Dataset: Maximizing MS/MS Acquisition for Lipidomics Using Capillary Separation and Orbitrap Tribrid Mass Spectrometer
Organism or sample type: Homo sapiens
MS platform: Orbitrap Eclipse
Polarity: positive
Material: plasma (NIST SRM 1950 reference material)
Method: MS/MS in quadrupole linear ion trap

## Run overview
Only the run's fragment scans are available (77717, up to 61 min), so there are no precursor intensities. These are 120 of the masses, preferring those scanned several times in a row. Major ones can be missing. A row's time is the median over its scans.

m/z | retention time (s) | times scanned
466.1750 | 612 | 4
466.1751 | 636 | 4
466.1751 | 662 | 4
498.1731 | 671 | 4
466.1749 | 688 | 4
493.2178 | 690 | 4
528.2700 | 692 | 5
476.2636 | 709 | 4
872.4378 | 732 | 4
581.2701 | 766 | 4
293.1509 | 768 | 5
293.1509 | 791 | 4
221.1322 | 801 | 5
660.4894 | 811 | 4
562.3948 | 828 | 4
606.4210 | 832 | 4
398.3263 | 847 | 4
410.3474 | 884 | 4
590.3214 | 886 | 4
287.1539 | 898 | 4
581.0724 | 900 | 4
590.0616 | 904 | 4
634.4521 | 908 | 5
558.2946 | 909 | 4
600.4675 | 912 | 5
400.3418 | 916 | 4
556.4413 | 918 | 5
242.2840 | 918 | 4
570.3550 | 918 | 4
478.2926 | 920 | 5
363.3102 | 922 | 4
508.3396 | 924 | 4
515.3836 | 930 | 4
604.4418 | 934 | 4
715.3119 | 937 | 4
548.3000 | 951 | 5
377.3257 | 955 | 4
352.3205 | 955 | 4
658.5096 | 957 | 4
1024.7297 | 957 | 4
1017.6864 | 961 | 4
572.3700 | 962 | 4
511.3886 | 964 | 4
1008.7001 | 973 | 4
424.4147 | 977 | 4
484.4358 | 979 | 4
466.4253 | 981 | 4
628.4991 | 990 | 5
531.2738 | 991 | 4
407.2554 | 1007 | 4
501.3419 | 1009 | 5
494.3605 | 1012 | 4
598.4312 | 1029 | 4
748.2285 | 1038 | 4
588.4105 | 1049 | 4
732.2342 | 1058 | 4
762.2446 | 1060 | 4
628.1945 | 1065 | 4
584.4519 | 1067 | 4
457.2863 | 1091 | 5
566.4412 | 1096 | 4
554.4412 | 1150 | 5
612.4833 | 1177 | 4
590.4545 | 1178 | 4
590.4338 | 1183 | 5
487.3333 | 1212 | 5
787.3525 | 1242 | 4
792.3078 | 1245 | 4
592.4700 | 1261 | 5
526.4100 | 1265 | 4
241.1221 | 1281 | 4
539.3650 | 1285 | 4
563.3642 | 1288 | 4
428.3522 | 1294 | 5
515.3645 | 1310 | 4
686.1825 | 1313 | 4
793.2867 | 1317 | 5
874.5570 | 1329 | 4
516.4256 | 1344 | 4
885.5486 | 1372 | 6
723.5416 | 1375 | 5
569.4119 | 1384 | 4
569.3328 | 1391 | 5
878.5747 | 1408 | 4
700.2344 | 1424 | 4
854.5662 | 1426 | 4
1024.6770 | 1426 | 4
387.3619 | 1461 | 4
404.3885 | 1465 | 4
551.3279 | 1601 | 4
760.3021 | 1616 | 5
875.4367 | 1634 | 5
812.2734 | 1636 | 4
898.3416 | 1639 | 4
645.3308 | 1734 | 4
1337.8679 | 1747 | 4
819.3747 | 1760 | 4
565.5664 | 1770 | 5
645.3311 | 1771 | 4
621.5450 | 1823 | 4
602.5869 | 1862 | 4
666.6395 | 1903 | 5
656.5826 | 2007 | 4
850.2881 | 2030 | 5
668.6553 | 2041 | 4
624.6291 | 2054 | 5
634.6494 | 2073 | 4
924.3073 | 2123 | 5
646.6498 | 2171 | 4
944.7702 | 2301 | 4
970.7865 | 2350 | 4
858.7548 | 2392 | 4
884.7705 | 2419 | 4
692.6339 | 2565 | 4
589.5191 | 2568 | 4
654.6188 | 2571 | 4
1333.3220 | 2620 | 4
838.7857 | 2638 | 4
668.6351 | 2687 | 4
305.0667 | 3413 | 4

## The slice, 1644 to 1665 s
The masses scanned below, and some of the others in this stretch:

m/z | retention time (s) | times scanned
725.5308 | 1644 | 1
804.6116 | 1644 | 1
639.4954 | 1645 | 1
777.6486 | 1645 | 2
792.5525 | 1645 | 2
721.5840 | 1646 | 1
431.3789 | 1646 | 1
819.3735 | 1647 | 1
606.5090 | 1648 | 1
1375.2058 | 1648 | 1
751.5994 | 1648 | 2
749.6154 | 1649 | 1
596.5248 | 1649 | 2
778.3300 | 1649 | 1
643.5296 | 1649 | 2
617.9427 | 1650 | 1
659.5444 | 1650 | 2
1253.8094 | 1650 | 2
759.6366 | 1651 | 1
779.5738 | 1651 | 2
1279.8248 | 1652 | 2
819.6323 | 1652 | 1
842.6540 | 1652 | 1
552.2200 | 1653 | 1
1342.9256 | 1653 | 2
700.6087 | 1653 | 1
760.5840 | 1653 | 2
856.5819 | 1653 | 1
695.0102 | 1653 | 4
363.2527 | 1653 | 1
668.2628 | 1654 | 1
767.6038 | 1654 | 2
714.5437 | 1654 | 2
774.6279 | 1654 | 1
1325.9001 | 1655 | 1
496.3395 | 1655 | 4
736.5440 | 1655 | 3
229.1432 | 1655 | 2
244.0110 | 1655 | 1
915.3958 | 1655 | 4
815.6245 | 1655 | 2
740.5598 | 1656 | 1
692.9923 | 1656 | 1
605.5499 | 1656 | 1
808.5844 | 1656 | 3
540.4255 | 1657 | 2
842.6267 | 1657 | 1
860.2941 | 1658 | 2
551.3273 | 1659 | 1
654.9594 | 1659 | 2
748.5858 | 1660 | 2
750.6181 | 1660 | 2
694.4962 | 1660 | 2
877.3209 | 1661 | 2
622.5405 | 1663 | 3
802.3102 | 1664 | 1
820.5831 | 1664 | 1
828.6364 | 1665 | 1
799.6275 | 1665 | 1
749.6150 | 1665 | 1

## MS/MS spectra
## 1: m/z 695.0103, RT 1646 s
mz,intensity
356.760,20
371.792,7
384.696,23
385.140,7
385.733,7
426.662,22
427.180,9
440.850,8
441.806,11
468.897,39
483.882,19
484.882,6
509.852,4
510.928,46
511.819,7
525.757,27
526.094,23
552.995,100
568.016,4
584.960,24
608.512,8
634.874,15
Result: Reads as inorganic or metal-containing ion. Estimated probability 0.65.

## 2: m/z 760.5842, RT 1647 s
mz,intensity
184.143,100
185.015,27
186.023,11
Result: The ion is C42H83NO8P+. This scan alone may not settle the call. Much of the strong signal is not assigned to this ion.

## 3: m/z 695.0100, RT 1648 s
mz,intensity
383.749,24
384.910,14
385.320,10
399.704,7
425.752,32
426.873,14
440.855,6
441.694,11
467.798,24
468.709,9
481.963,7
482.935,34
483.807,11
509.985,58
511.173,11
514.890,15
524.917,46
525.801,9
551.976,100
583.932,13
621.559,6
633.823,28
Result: Reads as inorganic or metal-containing ion. Estimated probability 0.65.

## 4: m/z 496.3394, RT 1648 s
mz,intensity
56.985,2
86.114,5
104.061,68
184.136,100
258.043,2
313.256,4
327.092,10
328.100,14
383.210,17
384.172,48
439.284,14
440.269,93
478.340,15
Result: Tentative composition C24H51NO7P+. This scan alone may not settle the call.

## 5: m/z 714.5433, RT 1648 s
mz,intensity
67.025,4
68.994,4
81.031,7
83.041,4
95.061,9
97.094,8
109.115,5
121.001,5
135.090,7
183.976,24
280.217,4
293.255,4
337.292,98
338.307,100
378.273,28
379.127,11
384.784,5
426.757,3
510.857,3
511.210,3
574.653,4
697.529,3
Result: The ion is C40H77NO7P+. This scan alone may not settle the call.

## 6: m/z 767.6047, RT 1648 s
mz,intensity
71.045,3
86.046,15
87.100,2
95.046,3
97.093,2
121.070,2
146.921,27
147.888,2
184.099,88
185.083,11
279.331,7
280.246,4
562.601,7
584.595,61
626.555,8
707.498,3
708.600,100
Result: Tentatively the lipid SM 37:1;O2 (C42H85N2O6P, [M+Na]+). This scan alone may not settle the call. Estimated probability 0.69.
Peaks:
708.600 = C41H84NNaO4P+ (CHNO2 lost)
584.595 = C37H78NO3+

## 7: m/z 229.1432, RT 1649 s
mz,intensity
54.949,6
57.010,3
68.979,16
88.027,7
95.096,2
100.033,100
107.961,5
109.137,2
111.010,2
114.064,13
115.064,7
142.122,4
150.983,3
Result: Tentative composition C12H21O4+. This ion alone may not settle the call. Much of the strong signal is not assigned to this ion.

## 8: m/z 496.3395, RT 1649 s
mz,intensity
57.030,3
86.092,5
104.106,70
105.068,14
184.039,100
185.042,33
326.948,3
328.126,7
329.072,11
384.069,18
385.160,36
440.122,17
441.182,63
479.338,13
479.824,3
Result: Tentative composition C24H51NO7P+.

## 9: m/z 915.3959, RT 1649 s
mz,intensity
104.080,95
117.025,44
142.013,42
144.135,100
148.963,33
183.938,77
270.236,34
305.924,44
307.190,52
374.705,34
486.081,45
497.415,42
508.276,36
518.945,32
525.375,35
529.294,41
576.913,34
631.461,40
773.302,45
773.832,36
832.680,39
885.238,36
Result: Not annotated.

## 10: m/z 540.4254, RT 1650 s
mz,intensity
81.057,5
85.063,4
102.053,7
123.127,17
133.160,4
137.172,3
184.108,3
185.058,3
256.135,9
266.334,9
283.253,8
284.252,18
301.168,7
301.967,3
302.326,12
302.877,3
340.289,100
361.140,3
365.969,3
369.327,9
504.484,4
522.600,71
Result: Tentative composition C31H58NO6+. This scan alone may not settle the call. Much of the strong signal is not assigned to this ion.

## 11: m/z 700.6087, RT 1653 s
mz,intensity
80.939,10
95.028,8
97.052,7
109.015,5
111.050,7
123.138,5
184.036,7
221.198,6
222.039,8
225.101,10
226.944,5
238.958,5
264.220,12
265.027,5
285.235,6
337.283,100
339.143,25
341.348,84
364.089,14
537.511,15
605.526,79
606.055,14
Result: The ion is C41H82NO7+. This scan alone may not settle the call. Much of the strong signal is not assigned to this ion.

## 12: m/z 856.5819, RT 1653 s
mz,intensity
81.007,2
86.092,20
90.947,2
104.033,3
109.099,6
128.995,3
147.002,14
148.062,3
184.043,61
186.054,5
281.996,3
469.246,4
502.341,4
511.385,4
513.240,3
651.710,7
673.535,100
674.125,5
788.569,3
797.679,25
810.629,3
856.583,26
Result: The ion is C48H84NNaO8P+. This ion alone may not settle the call.

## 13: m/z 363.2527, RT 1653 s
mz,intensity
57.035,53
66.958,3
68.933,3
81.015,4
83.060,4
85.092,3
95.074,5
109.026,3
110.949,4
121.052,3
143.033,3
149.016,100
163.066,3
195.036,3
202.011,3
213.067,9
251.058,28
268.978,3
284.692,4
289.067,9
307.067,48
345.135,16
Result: Tentative composition C22H35O4+. Much of the strong signal is not assigned to this ion.

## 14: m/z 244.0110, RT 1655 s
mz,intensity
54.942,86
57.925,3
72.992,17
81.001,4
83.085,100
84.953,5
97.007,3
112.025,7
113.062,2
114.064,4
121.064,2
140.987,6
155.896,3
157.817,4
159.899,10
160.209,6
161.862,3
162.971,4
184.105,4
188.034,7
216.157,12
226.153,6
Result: Unknown.

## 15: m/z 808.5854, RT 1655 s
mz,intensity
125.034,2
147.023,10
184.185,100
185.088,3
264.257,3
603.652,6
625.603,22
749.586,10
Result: Tentative composition C46H83NO8P+. Much of the strong signal is not assigned to this ion.

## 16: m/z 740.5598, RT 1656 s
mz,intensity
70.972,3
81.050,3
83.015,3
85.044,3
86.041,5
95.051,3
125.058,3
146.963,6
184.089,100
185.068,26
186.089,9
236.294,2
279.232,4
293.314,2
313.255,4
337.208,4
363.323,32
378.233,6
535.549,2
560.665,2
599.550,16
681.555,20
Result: Tentative composition C42H79NO7P+. Estimated probability 0.57.
Peaks:
681.555 = C41H78O5P+ (CHNO2 lost)
599.550 = C37H76O3P+
186.089 = C5H17NO4P+
185.068 = C8H11NO4+•

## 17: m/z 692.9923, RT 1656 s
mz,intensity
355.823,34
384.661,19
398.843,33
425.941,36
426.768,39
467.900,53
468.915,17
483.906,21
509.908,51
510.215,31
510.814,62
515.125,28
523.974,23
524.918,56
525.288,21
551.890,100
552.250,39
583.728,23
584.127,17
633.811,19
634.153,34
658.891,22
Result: Reads as inorganic or metal-containing ion. Estimated probability 0.65.

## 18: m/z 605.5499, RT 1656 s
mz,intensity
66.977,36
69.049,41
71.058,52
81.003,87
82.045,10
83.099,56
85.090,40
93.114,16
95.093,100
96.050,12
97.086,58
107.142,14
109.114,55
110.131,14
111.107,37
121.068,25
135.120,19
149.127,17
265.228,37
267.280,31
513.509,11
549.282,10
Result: Tentative composition C39H73O4+.

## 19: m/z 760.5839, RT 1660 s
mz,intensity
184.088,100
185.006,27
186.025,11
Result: Likely the lipid PC 34:1 (C42H82NO8P, [M+H]+). This scan alone may not settle the call. Estimated probability 0.85.

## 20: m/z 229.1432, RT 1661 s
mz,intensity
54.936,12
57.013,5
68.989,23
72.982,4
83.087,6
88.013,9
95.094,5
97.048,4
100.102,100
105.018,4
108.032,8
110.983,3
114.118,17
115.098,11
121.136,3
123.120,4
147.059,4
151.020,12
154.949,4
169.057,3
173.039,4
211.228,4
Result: Tentative composition C12H21O4+. This ion alone may not settle the call. Much of the strong signal is not assigned to this ion.

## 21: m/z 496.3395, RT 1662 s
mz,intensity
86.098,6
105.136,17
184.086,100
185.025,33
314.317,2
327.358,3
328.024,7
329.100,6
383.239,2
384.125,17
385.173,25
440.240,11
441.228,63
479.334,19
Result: Tentative composition C24H51NO7P+.

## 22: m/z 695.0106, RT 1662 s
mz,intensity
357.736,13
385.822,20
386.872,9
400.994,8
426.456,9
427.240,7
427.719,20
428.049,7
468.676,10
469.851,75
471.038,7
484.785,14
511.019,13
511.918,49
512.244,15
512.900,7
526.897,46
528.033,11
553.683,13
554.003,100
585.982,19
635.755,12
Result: Reads as inorganic or metal-containing ion. Estimated probability 0.65.

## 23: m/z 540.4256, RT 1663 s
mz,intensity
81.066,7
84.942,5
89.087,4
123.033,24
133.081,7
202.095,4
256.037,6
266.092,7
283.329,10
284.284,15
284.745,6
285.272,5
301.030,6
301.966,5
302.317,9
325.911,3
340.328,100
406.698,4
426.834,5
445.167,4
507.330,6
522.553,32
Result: Tentative composition C31H58NO6+. This scan alone may not settle the call. Much of the strong signal is not assigned to this ion.

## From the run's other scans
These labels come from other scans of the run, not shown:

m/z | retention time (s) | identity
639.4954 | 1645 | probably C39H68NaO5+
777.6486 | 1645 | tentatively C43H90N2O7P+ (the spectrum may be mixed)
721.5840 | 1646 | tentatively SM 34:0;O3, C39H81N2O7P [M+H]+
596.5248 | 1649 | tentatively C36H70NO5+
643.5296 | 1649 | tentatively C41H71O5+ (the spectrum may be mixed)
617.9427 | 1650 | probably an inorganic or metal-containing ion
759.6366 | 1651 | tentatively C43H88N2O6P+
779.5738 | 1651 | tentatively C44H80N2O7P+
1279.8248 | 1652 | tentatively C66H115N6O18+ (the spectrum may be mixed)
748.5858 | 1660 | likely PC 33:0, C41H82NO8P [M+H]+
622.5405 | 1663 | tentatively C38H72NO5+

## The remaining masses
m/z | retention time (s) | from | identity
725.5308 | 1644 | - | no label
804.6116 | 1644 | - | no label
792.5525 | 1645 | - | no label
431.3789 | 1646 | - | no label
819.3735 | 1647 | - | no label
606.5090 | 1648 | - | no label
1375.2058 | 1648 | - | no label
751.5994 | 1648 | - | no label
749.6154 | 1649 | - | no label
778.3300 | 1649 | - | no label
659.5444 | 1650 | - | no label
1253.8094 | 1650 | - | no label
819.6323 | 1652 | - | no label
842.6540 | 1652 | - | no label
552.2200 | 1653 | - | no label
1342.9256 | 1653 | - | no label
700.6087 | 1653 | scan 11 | probably C41H82NO7+ (the spectrum may be mixed)
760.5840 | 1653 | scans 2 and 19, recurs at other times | likely PC 34:1, C42H82NO8P [M+H]+ (perhaps background, or a peak's tail)
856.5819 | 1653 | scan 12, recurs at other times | probably C48H84NNaO8P+ (perhaps background, or a peak's tail)
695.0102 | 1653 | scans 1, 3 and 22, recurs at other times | probably an inorganic or metal-containing ion (perhaps background, or a peak's tail)
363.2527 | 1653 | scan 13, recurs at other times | tentatively C22H35O4+ (the spectrum may be mixed) (perhaps background, or a peak's tail)
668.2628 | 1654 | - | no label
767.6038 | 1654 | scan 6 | tentatively SM 37:1;O2, C42H85N2O6P [M+Na]+
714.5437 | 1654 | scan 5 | probably C40H77NO7P+
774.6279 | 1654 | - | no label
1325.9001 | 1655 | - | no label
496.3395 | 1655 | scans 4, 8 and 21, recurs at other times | tentatively C24H51NO7P+ (perhaps background, or a peak's tail)
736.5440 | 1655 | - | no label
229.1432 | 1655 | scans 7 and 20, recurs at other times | tentatively C12H21O4+ (the spectrum may be mixed) (perhaps background, or a peak's tail)
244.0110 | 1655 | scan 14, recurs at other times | no label (perhaps background, or a peak's tail)
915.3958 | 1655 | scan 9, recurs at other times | no label (perhaps background, or a peak's tail)
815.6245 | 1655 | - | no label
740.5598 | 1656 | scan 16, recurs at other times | tentatively C42H79NO7P+ (perhaps background, or a peak's tail)
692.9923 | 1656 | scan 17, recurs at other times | probably an inorganic or metal-containing ion (perhaps background, or a peak's tail)
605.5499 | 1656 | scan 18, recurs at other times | tentatively C39H73O4+ (perhaps background, or a peak's tail)
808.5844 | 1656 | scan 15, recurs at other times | tentatively C46H83NO8P+ (the spectrum may be mixed) (perhaps background, or a peak's tail)
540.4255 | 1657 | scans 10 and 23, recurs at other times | tentatively C31H58NO6+ (the spectrum may be mixed) (perhaps background, or a peak's tail)
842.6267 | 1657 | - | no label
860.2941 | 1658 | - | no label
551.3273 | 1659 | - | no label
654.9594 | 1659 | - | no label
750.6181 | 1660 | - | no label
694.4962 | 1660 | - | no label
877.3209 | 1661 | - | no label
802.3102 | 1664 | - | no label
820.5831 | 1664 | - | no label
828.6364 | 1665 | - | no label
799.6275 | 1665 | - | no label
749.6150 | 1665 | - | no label